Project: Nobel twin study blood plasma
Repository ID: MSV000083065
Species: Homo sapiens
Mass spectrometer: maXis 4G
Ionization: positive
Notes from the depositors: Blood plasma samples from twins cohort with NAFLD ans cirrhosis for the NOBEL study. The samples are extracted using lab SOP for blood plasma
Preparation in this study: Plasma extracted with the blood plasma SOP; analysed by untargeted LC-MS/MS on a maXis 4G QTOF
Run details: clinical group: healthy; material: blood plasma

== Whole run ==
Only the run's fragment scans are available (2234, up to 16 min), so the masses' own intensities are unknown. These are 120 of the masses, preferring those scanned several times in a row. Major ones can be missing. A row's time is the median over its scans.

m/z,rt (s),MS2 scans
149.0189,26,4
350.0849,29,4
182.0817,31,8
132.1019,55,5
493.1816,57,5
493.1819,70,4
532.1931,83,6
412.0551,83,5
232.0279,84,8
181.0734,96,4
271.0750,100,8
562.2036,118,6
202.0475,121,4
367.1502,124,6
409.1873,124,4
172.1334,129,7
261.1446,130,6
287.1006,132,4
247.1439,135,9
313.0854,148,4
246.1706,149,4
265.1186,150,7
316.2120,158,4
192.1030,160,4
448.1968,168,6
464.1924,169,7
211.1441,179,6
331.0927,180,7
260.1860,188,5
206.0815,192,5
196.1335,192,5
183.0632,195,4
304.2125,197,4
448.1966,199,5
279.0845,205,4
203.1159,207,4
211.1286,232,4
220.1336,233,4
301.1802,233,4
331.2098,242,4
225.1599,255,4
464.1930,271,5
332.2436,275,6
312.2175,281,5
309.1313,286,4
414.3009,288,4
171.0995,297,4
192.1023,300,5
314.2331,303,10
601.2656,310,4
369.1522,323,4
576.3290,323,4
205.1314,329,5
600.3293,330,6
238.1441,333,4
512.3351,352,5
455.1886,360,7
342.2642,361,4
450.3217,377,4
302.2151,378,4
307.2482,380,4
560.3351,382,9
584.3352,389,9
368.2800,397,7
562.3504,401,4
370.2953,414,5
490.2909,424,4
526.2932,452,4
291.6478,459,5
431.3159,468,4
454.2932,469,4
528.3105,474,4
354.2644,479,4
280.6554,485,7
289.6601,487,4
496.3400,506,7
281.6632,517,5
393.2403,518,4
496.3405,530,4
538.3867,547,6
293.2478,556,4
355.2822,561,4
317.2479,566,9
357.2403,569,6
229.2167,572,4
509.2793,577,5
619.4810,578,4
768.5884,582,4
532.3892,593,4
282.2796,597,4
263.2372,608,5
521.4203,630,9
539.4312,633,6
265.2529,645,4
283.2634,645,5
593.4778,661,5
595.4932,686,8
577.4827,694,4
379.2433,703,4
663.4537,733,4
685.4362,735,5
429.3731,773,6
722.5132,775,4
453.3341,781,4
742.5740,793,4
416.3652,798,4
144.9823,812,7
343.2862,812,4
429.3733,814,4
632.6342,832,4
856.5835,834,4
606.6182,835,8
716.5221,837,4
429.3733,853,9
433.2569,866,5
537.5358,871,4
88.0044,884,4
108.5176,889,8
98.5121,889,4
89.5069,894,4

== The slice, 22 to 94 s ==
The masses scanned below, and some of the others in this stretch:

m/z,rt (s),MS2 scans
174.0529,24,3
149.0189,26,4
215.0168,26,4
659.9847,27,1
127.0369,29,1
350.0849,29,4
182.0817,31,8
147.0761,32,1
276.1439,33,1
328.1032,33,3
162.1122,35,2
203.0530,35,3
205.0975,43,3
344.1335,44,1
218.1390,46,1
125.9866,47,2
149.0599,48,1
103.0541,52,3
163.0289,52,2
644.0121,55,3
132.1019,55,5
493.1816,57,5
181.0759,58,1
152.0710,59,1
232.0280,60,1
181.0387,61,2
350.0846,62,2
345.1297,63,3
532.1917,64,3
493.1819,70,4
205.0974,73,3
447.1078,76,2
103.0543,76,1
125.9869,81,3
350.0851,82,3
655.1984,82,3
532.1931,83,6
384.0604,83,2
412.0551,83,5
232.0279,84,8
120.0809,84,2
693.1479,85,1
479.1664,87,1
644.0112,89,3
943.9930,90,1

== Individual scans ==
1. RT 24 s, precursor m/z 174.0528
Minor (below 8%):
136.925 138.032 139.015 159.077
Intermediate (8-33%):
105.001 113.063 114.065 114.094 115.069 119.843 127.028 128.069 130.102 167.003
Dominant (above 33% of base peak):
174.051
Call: Composition C8H9NNaO2+; not identified further. Another ion of the same compound would help confirm this.

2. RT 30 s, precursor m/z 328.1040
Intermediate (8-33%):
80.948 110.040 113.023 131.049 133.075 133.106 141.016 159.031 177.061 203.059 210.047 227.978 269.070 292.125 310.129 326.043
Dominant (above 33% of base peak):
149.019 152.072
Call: Precursor loses C6H8O6 to 152.072.

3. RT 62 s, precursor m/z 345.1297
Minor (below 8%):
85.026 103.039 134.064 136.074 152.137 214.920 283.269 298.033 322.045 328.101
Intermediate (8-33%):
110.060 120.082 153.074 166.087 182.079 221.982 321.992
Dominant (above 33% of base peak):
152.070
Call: [M+NH4]+ of C14H17NO8; a weak lead is Acetaminophen glucuronide, CC(=O)Nc1ccc(OC2OC(C(=O)O)C(O)C(O)C2O)cc1 or something close to it. Estimated probability 0.56. Class: Organooxygen compounds.
Peaks:
- 103.039 C4H7O3+
- 110.060 C6H8NO+
- 120.082 C8H10N+
- 152.070 C8H10NO2+
- 166.087 C9H12NO2+

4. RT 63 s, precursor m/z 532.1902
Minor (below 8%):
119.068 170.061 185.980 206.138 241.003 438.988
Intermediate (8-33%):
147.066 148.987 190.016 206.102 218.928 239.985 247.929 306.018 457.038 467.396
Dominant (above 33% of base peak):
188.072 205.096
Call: Tentative composition C26H31FN3O6S+. A better scan would help confirm this. Estimated probability 0.78.
Peaks:
- 147.066 C6H11O4+
- 148.987 C4H2FO5+
- 206.102 C8H16NO5+

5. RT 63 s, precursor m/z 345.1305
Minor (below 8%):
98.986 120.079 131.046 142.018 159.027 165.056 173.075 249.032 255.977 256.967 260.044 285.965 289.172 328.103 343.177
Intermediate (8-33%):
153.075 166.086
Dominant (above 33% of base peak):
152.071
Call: [M+NH4]+ of C14H17NO8; a weak lead is Acetaminophen glucuronide, CC(=O)Nc1ccc(OC2OC(C(=O)O)C(O)C(O)C2O)cc1 or something close to it. A better scan would help confirm this. Estimated probability 0.50.
Peaks:
- 131.046 C4H7N2O3+
- 152.071 C8H10NO2+
- 166.086 C9H12NO2+
- 328.103 C14H18NO8+ (NH3 lost)

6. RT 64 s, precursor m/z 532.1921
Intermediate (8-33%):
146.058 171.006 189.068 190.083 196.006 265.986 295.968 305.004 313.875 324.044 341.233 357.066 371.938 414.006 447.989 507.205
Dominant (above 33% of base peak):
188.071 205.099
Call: Tentative composition C26H31FN3O6S+. Estimated probability 0.57.
Peaks:
- 190.083 C6H12N3O4+
- 196.006 C8H6NO3S+
- 205.099 C8H14FN2O3+
- 324.044 C16H10N3O3S+

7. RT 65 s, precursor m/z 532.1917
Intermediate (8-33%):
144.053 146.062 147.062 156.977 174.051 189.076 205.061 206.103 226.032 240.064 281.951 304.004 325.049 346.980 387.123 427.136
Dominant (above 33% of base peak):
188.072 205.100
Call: Tentative composition C26H31FN3O6S+. Estimated probability 0.80.
Peaks:
- 146.062 C6H9FNO2+
- 174.051 C5H8N3O4+
- 188.072 C8H11FNO3+
- 205.061 C10H9N2O3+
- 240.064 C11H12O6+•
- 304.004 C9H7FN3O6S+
- 325.049 C13H13N2O6S+

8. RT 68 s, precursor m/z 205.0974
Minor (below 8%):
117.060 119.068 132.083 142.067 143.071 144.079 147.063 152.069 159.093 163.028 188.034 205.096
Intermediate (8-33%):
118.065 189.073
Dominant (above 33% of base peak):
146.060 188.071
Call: Composition C11H13N2O2+; not identified further. A better scan would help confirm this. Estimated probability 0.98.
Peaks:
- 118.065 C8H8N+ (C3H5NO2 lost)
- 146.060 C9H8NO+ (C2H5NO lost)
- 159.093 C10H11N2+ (CH2O2 lost)
- 188.071 C11H10NO2+ (NH3 lost)
- 205.096 precursor

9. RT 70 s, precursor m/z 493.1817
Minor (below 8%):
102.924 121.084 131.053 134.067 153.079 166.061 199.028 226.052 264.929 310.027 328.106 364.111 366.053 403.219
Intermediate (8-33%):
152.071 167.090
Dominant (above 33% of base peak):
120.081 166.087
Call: Fragments with one fitting formula: 152.071 C8H10NO2+, 120.081 C8H10N+. Commonly read as 120.081 (phenylalanine immonium), though other structures fit.

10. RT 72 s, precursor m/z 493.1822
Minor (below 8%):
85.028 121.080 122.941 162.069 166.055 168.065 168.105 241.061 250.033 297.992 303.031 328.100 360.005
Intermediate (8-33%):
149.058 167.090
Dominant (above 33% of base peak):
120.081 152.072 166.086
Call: Fragments with one fitting formula: 166.086 C9H12NO2+, 120.081 C8H10N+. Commonly read as 120.081 (phenylalanine immonium), though other structures fit.

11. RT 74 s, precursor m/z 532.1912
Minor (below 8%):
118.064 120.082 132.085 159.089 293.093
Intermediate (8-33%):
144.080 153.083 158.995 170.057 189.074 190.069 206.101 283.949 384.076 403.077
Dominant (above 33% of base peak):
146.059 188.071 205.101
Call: Tentative composition C26H31FN3O6S+. Estimated probability 0.54.
Peaks:
- 132.085 C6H14NS+
- 144.080 C10H10N+
- 153.083 C8H10FN2+
- 206.101 C9H17FNOS+
- 293.093 C14H14FN2O4+

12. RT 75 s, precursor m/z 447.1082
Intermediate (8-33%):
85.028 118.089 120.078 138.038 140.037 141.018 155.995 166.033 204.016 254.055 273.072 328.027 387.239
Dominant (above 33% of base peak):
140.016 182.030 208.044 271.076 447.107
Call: Precursor loses C6H8O6 to 271.076. Fragments with one fitting formula: 85.028 C4H5O2+.

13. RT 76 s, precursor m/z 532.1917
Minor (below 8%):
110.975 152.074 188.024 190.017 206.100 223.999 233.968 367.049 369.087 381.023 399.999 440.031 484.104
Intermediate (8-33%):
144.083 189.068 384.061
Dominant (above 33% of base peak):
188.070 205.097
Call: Tentative composition C26H31FN3O6S+. Estimated probability 0.67.
Peaks:
- 110.975 CH3O4S+
- 152.074 C5H14NO2S+
- 188.070 C11H10NO2+
- 189.068 C7H10FN2O3+
- 205.097 C11H13N2O2+

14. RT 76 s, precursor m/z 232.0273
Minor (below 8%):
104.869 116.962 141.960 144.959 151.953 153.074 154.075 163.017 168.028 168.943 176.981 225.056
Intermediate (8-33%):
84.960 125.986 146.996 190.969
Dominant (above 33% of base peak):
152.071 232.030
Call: [M+H]+ of C8H9NO5S; best candidate, uncertain: Paracetamol sulfate, CC(=O)Nc1ccc(OS(=O)(=O)O)cc1. Estimated probability 0.56.
Peaks:
- 125.986 CH4NO4S+
- 141.960 C4NO3S+ (C4H10O2 lost)
- 144.959 C4HO4S+ (C4H9NO lost)
- 152.071 C8H10NO2+ (SO3 lost)
- 232.030 precursor
Structure candidates for C8H9NO5S [M+H]+, most likely first:
- Paracetamol sulfate, CC(=O)Nc1ccc(OS(=O)(=O)O)cc1: 56%
- something else: 44%

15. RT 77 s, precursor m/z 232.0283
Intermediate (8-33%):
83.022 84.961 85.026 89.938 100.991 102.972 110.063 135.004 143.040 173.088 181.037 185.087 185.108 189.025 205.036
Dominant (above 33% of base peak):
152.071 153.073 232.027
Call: Composition C8H10NO5S+; not identified further. A better scan would help confirm this.

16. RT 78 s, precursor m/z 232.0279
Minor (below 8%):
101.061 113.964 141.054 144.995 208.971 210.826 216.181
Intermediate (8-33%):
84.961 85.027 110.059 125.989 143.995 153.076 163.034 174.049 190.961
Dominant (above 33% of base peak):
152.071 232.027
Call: [M+H]+ of C8H9NO5S; best candidate, uncertain: Paracetamol sulfate, CC(=O)Nc1ccc(OS(=O)(=O)O)cc1. Estimated probability 0.56.
Peaks:
- 85.027 C4H5O2+
- 101.061 C5H9O2+
- 113.964 C3NO2S+
- 143.995 CH6NO5S+ (C7H4 lost)
- 144.995 C5H5O3S+ (C3H5NO2 lost)
- 152.071 C8H10NO2+ (SO3 lost)
- 232.027 precursor
Structure candidates for C8H9NO5S [M+H]+, most likely first:
- Paracetamol sulfate, CC(=O)Nc1ccc(OS(=O)(=O)O)cc1: 56%
- something else: 44%

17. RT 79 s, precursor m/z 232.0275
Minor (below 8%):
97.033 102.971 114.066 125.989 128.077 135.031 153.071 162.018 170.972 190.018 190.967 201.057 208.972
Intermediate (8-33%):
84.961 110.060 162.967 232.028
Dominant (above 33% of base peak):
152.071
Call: [M+H]+ of C8H9NO5S; best candidate, uncertain: Paracetamol sulfate, CC(=O)Nc1ccc(OS(=O)(=O)O)cc1. Estimated probability 0.56. Class: Organic sulfuric acids and derivatives.
Peaks:
- 110.060 C6H8NO+
- 152.071 C8H10NO2+ (SO3 lost)
- 232.028 precursor
Structure candidates for C8H9NO5S [M+H]+, most likely first:
- Paracetamol sulfate, CC(=O)Nc1ccc(OS(=O)(=O)O)cc1: 56%
- something else: 44%

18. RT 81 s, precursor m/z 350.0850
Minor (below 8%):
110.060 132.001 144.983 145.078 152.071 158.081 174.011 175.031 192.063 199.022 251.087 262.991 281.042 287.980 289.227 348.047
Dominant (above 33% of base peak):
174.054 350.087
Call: [M+Na]+ of C14H17NO8; a weak lead is Acetaminophen glucuronide, CC(=O)Nc1ccc(OC2OC(C(=O)O)C(O)C(O)C2O)cc1 or something close to it. Estimated probability 0.70. Class: Organooxygen compounds.
Peaks:
- 152.071 C8H10NO2+
- 174.054 C8H9NNaO2+
- 192.063 C8H11NNaO3+
- 199.022 C6H8NaO6+
- 350.087 precursor

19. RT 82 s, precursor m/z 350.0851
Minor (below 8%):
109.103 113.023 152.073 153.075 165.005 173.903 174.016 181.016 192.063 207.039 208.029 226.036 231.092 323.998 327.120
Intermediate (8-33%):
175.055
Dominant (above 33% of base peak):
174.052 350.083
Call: [M+Na]+ of C14H17NO8; a weak lead is Acetaminophen glucuronide, CC(=O)Nc1ccc(OC2OC(C(=O)O)C(O)C(O)C2O)cc1 or something close to it. Estimated probability 0.69. Class: Organooxygen compounds. A better scan would help confirm this.
Peaks:
- 153.075 C5H13O5+
- 174.052 C8H9NNaO2+
- 192.063 C8H11NNaO3+
- 350.083 precursor

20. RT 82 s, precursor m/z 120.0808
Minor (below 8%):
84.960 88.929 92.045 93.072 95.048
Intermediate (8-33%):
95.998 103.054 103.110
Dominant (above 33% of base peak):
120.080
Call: Composition C8H10N+; not identified further.

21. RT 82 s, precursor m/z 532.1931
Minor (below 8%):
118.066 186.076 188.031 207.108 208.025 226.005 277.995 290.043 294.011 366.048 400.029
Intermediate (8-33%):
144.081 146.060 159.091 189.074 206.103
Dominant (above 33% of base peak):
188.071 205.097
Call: C25H30N3O10+; most likely C25H26N2O10 as [M+NH4]+. No structure assigned. Estimated probability 0.76.
Peaks:
- 118.066 C8H8N+
- 144.081 C10H10N+
- 146.060 C9H8NO+
- 159.091 C10H11N2+
- 188.071 C11H10NO2+
- 205.097 C11H13N2O2+
- 208.025 C9H6NO5+
Structure candidates for C25H26N2O10 [M+NH4]+, most likely first:
- O=C(Cc1ccc(OC2OC(C(=O)O)C(O)C(O)C2O)cc1)NC(Cc1c[nH]c2ccccc12)C(=O)O (in silico): 14%
- O=C(Cc1ccccc1OC1OC(C(=O)O)C(O)C(O)C1O)NC(Cc1c[nH]c2ccccc12)C(=O)O (in silico): 3%
- something else: 83%

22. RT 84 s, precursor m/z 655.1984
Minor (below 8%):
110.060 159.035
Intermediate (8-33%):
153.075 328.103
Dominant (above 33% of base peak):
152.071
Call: Composition C28H35N2O16+; not identified further. Estimated probability 0.99. Class: Organooxygen compounds.
Peaks:
- 152.071 C8H10NO2+
- 328.103 C14H18NO8+

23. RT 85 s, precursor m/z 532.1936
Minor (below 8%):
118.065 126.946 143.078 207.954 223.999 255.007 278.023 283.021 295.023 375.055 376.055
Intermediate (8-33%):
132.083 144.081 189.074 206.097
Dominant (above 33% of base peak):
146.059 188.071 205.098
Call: C25H30N3O10+; most likely C25H26N2O10 as [M+NH4]+. No structure assigned. A better scan would help confirm this. Estimated probability 0.74.
Peaks:
- 118.065 C8H8N+
- 144.081 C10H10N+
- 146.059 C9H8NO+
- 188.071 C11H10NO2+
- 206.097 C15H12N+
Structure candidates for C25H26N2O10 [M+NH4]+, most likely first:
- O=C(Cc1ccc(OC2OC(C(=O)O)C(O)C(O)C2O)cc1)NC(Cc1c[nH]c2ccccc12)C(=O)O (in silico): 10%
- something else: 90%

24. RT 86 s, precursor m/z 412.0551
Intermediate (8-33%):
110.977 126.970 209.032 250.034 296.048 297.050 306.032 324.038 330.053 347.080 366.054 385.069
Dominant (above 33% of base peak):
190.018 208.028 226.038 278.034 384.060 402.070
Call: Precursor loses CO to 384.060.

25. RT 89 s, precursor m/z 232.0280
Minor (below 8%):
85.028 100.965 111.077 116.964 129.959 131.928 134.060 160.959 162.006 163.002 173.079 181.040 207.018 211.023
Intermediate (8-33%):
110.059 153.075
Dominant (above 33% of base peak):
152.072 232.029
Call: [M+H]+ of C8H9NO5S; best candidate, uncertain: Paracetamol sulfate, CC(=O)Nc1ccc(OS(=O)(=O)O)cc1. Estimated probability 0.56.
Peaks:
- 85.028 C4H5O2+
- 116.964 C3HO3S+
- 134.060 C8H8NO+ (H2O4S lost)
- 152.072 C8H10NO2+ (SO3 lost)
- 232.029 precursor
Structure candidates for C8H9NO5S [M+H]+, most likely first:
- Paracetamol sulfate, CC(=O)Nc1ccc(OS(=O)(=O)O)cc1: 56%
- something else: 44%

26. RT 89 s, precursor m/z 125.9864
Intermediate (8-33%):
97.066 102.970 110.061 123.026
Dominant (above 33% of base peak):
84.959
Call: Reads as calcium adduct ion (CaC3H4NO2+). A better scan would help confirm this. Estimated probability 0.88.

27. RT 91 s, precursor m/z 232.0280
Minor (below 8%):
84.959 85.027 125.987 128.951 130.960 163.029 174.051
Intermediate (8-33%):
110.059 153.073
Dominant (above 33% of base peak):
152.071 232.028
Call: [M+H]+ of C8H9NO5S; best candidate, uncertain: Paracetamol sulfate, CC(=O)Nc1ccc(OS(=O)(=O)O)cc1. A better scan would help confirm this. Estimated probability 0.52.
Peaks:
- 110.059 C6H8NO+
- 152.071 C8H10NO2+ (SO3 lost)
- 232.028 precursor
Structure candidates for C8H9NO5S [M+H]+, most likely first:
- Paracetamol sulfate, CC(=O)Nc1ccc(OS(=O)(=O)O)cc1: 52%
- (3-methoxycarbonylphenyl)sulfamic acid, COC(=O)c1cccc(NS(=O)(=O)O)c1: 4%
- something else: 44%

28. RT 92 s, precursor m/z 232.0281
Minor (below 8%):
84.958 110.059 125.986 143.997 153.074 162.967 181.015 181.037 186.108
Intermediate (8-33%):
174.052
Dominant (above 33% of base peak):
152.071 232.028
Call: Likely Paracetamol sulfate, CC(=O)Nc1ccc(OS(=O)(=O)O)cc1 (C8H9NO5S, [M+H]+). Estimated probability 0.87. Class: Organic sulfuric acids and derivatives.
Peaks:
- 152.071 C8H10NO2+ (SO3 lost)
- 232.028 precursor
Structure candidates for C8H9NO5S [M+H]+, most likely first:
- Paracetamol sulfate, CC(=O)Nc1ccc(OS(=O)(=O)O)cc1: 87%
- something else: 13%

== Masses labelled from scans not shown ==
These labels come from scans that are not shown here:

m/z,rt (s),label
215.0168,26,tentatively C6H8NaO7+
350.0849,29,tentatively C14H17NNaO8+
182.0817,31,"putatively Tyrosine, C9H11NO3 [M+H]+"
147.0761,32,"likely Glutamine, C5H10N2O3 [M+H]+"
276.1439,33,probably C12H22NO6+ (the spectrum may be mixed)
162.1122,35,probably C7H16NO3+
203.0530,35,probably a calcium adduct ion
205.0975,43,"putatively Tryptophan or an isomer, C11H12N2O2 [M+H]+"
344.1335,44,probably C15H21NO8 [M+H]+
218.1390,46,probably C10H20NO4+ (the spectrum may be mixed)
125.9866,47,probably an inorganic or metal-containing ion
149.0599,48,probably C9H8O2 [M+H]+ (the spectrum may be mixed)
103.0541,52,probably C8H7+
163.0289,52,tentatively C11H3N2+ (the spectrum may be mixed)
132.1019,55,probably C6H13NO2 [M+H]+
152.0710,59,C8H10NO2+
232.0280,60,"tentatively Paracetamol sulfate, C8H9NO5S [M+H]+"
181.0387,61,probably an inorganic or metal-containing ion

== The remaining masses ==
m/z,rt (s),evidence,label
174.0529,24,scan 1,probably C8H9NNaO2+
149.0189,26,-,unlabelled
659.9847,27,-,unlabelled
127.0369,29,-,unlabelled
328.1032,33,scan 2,unlabelled
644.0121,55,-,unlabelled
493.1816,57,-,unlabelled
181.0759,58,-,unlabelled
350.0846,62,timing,probably [M+Na]+ of the molecule that gives 345.1297 (tentatively Acetaminophen glucuronide or an isomer)
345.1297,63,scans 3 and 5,"tentatively Acetaminophen glucuronide or an isomer, C14H17NO8 [M+NH4]+"
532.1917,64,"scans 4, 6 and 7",tentatively C26H31FN3O6S+
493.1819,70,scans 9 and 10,unlabelled
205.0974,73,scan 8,probably C11H13N2O2+
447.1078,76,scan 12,unlabelled
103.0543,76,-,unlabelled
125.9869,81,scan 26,probably a calcium adduct ion
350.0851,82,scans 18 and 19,"tentatively Acetaminophen glucuronide or an isomer, C14H17NO8 [M+Na]+"
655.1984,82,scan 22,C28H35N2O16+
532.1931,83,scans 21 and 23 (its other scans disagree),probably C25H26N2O10 [M+NH4]+
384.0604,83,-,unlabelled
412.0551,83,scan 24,unlabelled
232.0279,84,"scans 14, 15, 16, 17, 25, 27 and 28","likely Paracetamol sulfate, C8H9NO5S [M+H]+"
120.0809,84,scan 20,probably C8H10N+
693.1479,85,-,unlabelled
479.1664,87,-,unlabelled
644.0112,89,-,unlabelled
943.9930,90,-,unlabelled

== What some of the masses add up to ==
- At 63 s, 2 masses probably come from one molecule, tentatively Acetaminophen glucuronide or an isomer (C14H17NO8): 345.1297 [M+NH4]+ and 350.0846 [M+Na]+.